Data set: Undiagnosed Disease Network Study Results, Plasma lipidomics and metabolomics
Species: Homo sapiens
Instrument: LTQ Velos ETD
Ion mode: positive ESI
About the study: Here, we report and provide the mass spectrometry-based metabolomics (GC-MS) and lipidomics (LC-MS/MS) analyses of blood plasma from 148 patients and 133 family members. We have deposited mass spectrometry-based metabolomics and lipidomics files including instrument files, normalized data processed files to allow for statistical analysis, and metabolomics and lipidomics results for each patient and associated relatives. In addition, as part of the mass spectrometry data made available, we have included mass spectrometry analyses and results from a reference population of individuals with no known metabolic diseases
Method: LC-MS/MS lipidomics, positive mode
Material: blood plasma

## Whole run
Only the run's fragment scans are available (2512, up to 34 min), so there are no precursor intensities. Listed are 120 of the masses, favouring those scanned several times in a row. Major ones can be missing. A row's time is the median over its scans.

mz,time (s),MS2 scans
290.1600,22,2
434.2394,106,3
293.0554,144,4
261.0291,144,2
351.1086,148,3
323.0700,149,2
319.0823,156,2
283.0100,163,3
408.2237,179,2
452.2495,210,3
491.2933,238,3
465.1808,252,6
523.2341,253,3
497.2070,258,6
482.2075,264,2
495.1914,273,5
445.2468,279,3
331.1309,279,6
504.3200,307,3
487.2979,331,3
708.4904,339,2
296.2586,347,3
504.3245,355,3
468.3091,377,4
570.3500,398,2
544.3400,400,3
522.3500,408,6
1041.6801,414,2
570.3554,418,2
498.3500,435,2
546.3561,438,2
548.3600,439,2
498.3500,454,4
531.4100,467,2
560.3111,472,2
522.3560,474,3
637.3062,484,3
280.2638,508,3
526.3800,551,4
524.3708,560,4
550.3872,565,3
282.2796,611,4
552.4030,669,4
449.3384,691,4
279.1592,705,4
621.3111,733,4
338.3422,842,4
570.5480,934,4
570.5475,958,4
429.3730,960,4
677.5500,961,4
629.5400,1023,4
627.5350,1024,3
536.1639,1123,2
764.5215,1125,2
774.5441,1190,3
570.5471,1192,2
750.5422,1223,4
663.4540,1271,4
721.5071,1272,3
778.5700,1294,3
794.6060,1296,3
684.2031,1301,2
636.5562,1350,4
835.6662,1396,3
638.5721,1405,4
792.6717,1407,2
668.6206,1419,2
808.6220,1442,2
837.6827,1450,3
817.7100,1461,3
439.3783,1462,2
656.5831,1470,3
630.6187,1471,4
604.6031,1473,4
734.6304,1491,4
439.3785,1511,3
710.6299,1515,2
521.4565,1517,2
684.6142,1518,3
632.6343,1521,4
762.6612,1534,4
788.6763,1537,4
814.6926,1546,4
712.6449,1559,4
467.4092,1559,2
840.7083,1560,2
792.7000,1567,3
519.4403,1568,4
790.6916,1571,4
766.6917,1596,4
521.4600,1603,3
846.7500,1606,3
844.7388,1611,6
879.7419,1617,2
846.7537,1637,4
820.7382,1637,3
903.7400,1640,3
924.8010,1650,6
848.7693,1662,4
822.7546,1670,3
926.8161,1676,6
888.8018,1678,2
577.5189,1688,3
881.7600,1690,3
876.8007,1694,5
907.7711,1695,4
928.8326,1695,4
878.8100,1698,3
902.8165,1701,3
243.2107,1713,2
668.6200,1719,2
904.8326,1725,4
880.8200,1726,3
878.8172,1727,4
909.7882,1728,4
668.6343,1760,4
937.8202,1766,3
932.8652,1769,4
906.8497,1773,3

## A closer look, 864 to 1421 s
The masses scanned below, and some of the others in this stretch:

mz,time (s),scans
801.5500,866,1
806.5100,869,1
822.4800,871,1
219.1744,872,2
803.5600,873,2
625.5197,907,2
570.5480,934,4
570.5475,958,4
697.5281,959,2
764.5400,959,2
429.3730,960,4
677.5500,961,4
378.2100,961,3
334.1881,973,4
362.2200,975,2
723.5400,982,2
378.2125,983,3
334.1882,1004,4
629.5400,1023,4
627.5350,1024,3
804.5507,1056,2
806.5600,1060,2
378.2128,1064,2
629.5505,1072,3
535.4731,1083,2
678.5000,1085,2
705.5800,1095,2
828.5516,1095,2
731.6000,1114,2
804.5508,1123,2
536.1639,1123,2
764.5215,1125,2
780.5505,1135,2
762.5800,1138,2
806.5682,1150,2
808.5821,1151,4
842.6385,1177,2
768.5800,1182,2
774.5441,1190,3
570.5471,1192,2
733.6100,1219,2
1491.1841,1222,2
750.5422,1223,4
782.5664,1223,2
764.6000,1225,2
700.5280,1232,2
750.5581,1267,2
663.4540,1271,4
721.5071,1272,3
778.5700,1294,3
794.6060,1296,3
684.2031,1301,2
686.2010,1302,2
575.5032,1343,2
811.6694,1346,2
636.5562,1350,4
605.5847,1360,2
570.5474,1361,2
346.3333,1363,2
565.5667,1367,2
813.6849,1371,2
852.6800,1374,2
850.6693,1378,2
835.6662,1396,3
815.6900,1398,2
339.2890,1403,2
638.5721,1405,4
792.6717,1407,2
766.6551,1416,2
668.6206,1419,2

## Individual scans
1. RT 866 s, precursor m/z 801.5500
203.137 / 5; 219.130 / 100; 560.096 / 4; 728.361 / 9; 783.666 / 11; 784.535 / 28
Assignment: Best ion formula, uncertain: C48H73N4O6+. A better scan would help confirm this. Some main peaks are unassigned, so the spectrum may be mixed.

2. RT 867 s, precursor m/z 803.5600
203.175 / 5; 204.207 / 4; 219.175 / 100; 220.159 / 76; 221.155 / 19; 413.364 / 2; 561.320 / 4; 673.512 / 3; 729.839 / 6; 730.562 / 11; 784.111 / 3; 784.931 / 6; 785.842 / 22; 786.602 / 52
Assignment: Best ion formula, uncertain: C48H73N4O6+. The selected precursor is its M+2 isotope peak.

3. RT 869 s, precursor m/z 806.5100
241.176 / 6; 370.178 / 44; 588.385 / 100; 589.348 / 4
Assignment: Likely formula C48H69N3O6 ([M+Na]+, ion C48H69N3NaO6+). Class: Benzene and substituted derivatives. A better scan would help confirm this.
Assigned peaks: 589.348: C35H50NaO6+

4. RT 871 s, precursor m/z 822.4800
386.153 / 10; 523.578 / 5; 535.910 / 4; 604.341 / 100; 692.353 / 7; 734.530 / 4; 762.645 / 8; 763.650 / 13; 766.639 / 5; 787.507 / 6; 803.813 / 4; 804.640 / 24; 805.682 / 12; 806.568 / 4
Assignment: [M+K]+ of C48H69N3O6; a weak lead is Irganox 3114, CC(C)(C)c1cc(Cn2c(=O)n(Cc3cc(C(C)(C)C)c(O)c(C(C)(C)C)c3)c(=O)n(Cc3cc(C(C)(C)C)c(O)c(C(C)(C)C)c3)c2=O)cc(C(C)(C)C)c1O or something close to it. Another ion of the same compound would help confirm this.

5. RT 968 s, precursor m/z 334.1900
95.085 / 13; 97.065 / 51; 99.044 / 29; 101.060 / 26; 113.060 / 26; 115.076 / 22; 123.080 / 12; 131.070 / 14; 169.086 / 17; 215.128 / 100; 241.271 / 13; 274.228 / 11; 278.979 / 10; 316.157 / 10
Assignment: Small ions: 113.060 C6H9O2+, 101.060 C5H9O2+, 95.085 C7H11+.

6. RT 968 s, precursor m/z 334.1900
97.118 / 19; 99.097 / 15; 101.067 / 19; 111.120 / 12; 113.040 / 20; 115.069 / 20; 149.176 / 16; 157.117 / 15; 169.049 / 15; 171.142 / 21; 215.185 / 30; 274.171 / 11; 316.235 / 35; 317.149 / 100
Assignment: Mass differences fit C2H4O2 to 274.171.

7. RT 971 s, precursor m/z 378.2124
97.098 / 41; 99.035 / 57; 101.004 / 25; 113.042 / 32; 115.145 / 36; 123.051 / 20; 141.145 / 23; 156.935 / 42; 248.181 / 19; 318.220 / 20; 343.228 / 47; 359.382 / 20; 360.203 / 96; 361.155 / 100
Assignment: Mass differences fit H2O to 360.203.

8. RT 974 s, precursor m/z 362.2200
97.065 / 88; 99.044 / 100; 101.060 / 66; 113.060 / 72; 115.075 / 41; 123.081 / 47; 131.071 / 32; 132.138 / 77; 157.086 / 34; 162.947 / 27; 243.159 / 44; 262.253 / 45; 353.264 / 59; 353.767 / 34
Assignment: Small ions: 132.138 C7H18NO+, 131.071 C6H11O3+, 123.081 C8H11O+, 113.060 C6H9O2+.

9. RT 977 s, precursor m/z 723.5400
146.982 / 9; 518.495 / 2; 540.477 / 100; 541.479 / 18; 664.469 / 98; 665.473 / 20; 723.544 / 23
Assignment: A weak lead: SM 34:2;O2, C39H77N2O6P, [M+Na]+.
Assigned peaks: 146.982: C2H5NaO4P+; 664.469: C36H68NNaO6P+ (loss of C3H9N); 723.544: C39H77N2NaO6P+ precursor

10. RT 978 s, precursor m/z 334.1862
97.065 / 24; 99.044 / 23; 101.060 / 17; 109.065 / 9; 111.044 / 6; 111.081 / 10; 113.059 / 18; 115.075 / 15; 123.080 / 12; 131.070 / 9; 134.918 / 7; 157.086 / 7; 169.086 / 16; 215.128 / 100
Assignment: Best ion formula, uncertain: C15H28NO7+. The call may need more than this one scan.
Assigned peaks: 97.065: C6H9O+; 99.044: C5H7O2+; 101.060: C5H9O2+; 109.065: C7H9O+; 111.044: C6H7O2+; 111.081: C7H11O+; 113.059: C6H9O2+; 115.075: C6H11O2+; 123.080: C8H11O+; 131.070: C6H11O3+; 157.086: C8H13O3+ (loss of C7H15NO4); 169.086: C9H13O3+ (loss of C6H15NO4); 215.128: C11H19O4+ (loss of C4H9NO3)

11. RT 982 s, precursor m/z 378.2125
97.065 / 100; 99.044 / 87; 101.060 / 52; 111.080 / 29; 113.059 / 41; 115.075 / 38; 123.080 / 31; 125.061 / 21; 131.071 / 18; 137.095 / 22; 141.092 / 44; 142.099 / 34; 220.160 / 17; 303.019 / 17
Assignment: Best ion formula, uncertain: C17H32NO8+. The call may need more than this one scan.
Assigned peaks: 97.065: C6H9O+; 99.044: C5H7O2+; 101.060: C5H9O2+; 111.080: C7H11O+; 113.059: C6H9O2+; 115.075: C6H11O2+; 123.080: C8H11O+; 125.061: C7H9O2+; 131.071: C6H11O3+; 137.095: C9H13O+; 141.092: C8H13O2+

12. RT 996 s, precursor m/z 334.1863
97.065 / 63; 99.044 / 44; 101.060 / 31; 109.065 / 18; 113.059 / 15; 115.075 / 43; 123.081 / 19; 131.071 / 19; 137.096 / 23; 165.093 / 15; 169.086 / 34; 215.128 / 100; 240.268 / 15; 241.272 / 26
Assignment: Best ion formula, uncertain: C15H28NO7+. The call may need more than this one scan.
Assigned peaks: 97.065: C6H9O+; 99.044: C5H7O2+; 101.060: C5H9O2+; 109.065: C7H9O+; 113.059: C6H9O2+; 115.075: C6H11O2+; 123.081: C8H11O+; 131.071: C6H11O3+; 137.096: C9H13O+ (loss of C6H15NO6); 169.086: C9H13O3+ (loss of C6H15NO4); 215.128: C11H19O4+ (loss of C4H9NO3)

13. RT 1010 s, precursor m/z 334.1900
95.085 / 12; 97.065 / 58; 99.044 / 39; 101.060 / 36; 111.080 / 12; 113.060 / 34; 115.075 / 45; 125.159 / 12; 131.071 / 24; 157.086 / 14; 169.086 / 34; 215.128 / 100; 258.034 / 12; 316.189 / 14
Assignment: Small ions: 131.071 C6H11O3+, 95.085 C7H11+.

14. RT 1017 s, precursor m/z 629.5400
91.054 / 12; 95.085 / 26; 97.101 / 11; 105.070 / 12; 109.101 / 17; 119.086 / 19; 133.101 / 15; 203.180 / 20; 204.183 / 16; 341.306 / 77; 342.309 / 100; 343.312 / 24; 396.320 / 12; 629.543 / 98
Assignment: Best ion formula, uncertain: C41H71O4+. The selected precursor is its M+2 isotope peak.

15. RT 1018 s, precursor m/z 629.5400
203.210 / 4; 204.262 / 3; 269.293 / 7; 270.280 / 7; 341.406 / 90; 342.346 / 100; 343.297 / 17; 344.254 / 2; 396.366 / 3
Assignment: Best ion formula, uncertain: C41H71O4+. The selected precursor is its M+2 isotope peak.

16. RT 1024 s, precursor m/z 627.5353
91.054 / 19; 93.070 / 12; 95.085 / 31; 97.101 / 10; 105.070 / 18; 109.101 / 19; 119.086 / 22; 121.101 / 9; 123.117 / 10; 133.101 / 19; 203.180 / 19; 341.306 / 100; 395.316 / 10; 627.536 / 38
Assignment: Best ion formula, uncertain: C41H71O4+.
Assigned peaks: 91.054: C7H7+; 93.070: C7H9+; 95.085: C7H11+; 97.101: C7H13+; 105.070: C8H9+; 109.101: C8H13+; 119.086: C9H11+; 121.101: C9H13+; 123.117: C9H15+; 133.101: C10H13+; 203.180: C15H23+; 341.306: C21H41O3+; 395.316: C24H43O4+; 627.536: C41H71O4+ precursor

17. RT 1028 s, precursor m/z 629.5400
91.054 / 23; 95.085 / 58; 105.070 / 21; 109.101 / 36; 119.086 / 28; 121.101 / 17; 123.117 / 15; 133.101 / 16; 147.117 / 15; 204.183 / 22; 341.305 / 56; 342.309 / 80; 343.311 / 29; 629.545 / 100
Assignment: Small ions: 147.117 C11H15+, 133.101 C10H13+, 123.117 C9H15+, 121.101 C9H13+, 119.086 C9H11+, 109.101 C8H13+, 105.070 C8H9+, 95.085 C7H11+, 91.054 C7H7+. Possible markers: 91.054 (benzyl or tropylium).

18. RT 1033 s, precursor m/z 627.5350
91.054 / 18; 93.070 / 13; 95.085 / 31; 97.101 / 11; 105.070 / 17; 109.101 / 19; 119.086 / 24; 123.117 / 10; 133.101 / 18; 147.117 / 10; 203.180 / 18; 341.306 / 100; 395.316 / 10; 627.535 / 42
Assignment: Best ion formula, uncertain: C41H71O4+.
Assigned peaks: 91.054: C7H7+; 93.070: C7H9+; 95.085: C7H11+; 97.101: C7H13+; 105.070: C8H9+; 109.101: C8H13+; 119.086: C9H11+; 123.117: C9H15+; 133.101: C10H13+; 147.117: C11H15+; 203.180: C15H23+; 341.306: C21H41O3+; 395.316: C24H43O4+; 627.535: C41H71O4+ precursor

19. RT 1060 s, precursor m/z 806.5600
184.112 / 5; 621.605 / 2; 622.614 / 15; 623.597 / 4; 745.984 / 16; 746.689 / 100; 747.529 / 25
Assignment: Best ion formula, uncertain: C44H80NNaO8P+. The selected precursor is its M+2 isotope peak.

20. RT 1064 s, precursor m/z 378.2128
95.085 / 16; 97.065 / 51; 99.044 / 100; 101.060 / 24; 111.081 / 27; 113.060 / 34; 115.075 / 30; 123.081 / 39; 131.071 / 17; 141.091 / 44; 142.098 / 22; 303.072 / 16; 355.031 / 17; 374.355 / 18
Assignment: Best ion formula, uncertain: C17H32NO8+. The call may need more than this one scan.
Assigned peaks: 95.085: C7H11+; 97.065: C6H9O+; 99.044: C5H7O2+; 101.060: C5H9O2+; 111.081: C7H11O+; 113.060: C6H9O2+; 115.075: C6H11O2+; 123.081: C8H11O+; 131.071: C6H11O3+; 141.091: C8H13O2+

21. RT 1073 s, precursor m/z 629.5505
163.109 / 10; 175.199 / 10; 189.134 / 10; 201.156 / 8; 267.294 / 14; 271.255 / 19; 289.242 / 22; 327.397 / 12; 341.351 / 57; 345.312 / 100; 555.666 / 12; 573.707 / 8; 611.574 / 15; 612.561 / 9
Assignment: Best ion formula, uncertain: C41H73O4+.

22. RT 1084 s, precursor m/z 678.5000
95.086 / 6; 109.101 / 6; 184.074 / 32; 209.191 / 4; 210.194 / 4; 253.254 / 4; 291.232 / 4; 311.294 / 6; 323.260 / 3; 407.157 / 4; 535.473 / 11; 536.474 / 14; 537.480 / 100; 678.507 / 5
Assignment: Mass differences fit C2H8NO4P to 537.480. Small ions: 109.101 C8H13+, 95.086 C7H11+.

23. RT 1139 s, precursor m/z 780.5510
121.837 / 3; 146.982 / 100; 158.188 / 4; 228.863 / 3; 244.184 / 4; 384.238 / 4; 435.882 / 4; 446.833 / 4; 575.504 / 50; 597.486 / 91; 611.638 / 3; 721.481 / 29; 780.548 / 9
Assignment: Likely formula C42H80NO8P ([M+Na]+, ion C42H80NNaO8P+). Class: Glycerophospholipids.
Assigned peaks: 146.982: C2H5NaO4P+; 721.481: C39H71NaO8P+ (loss of C3H9N); 780.548: C42H80NNaO8P+ precursor

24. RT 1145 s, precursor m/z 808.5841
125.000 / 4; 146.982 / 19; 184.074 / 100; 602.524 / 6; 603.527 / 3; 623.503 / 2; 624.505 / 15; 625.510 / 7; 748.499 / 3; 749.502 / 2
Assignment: A weak lead: PC 38:5, C46H82NO8P, [M+H]+.
Assigned peaks: 184.074: C5H15NO4P+

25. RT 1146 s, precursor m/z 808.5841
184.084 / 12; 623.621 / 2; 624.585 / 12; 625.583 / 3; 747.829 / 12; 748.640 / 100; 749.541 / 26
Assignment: Composition C46H83NO8P+; not identified further. A better scan would help confirm this. Some main peaks are unassigned, so the spectrum may be mixed.

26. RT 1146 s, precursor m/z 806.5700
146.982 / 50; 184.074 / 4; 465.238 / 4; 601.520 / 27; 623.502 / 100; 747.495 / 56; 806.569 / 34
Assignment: Probably PC 36:3, C44H82NO8P, as [M+Na]+.
Assigned peaks: 146.982: C2H5NaO4P+; 747.495: C41H73NaO8P+ (loss of C3H9N); 806.569: C44H82NNaO8P+ precursor

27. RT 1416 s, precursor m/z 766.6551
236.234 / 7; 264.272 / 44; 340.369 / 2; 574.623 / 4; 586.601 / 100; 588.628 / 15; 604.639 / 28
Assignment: Composition C46H88NO7+; not identified further. A better scan would help confirm this.

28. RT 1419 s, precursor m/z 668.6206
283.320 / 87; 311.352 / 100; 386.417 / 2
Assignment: Best ion formula, uncertain: C41H82NO5+. A better scan would help confirm this.

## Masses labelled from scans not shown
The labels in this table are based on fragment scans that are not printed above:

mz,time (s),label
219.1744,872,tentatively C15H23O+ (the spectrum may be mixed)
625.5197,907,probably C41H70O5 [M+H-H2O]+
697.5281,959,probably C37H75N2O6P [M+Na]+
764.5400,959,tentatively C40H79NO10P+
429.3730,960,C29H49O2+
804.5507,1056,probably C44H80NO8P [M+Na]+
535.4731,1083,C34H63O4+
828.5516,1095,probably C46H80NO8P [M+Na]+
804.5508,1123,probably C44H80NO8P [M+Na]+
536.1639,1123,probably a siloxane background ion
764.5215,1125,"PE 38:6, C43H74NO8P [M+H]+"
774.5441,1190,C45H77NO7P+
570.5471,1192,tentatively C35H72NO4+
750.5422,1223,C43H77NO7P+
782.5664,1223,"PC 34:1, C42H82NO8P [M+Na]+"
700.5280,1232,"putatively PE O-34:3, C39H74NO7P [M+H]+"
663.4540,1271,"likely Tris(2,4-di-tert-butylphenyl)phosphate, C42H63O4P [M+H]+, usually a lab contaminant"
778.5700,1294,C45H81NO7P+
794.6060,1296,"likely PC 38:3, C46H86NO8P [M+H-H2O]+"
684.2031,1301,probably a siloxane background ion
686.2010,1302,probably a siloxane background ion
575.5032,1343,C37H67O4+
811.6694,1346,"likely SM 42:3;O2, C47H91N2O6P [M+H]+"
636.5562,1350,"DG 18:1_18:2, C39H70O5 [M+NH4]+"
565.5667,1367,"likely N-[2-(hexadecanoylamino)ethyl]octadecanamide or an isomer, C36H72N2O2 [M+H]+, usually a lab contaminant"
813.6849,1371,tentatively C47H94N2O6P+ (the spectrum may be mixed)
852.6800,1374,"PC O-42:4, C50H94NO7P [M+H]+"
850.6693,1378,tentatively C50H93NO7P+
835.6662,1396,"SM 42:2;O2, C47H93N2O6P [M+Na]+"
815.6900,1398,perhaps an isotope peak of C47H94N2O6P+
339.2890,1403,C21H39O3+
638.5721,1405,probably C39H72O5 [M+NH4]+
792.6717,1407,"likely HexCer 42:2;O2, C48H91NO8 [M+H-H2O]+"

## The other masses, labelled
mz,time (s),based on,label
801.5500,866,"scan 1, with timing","probably [M+NH4]+ of the molecule that gives 822.4800 (tentatively Irganox 3114 or an isomer), usually a lab contaminant"
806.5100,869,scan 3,probably C48H69N3O6 [M+Na]+
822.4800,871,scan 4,"tentatively Irganox 3114 or an isomer, C48H69N3O6 [M+K]+, usually a lab contaminant"
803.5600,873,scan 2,perhaps an isotope peak of C48H73N4O6+
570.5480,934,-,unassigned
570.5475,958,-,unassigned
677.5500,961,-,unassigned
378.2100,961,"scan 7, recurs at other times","unassigned (perhaps background, or a peak's tail)"
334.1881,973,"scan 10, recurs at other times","tentatively C15H28NO7+ (perhaps background, or a peak's tail)"
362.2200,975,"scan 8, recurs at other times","unassigned (perhaps background, or a peak's tail)"
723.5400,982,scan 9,"tentatively SM 34:2;O2, C39H77N2O6P [M+Na]+"
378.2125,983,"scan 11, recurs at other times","tentatively C17H32NO8+ (perhaps background, or a peak's tail)"
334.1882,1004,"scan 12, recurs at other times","tentatively C15H28NO7+ (perhaps background, or a peak's tail)"
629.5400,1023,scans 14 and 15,perhaps an isotope peak of C41H71O4+
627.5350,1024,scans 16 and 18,tentatively C41H71O4+
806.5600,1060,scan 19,perhaps an isotope peak of C44H80NNaO8P+
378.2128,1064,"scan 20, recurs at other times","tentatively C17H32NO8+ (perhaps background, or a peak's tail)"
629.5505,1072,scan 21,tentatively C41H73O4+
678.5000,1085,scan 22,unassigned
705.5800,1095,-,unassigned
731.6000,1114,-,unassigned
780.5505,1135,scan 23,probably C42H80NO8P [M+Na]+
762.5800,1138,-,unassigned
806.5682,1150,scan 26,"likely PC 36:3, C44H82NO8P [M+Na]+"
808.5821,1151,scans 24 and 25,"tentatively PC 38:5, C46H82NO8P [M+H]+"
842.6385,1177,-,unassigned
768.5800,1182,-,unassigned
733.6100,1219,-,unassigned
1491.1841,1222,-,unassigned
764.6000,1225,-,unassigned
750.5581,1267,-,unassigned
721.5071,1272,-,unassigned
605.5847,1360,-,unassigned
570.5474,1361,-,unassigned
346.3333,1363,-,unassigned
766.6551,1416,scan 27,probably C46H88NO7+
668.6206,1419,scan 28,tentatively C41H82NO5+

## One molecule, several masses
- At 871 s, 2 masses probably come from one molecule, tentatively Irganox 3114 or an isomer (C48H69N3O6), usually a lab contaminant: 822.4800 [M+K]+ and 801.5500 [M+NH4]+.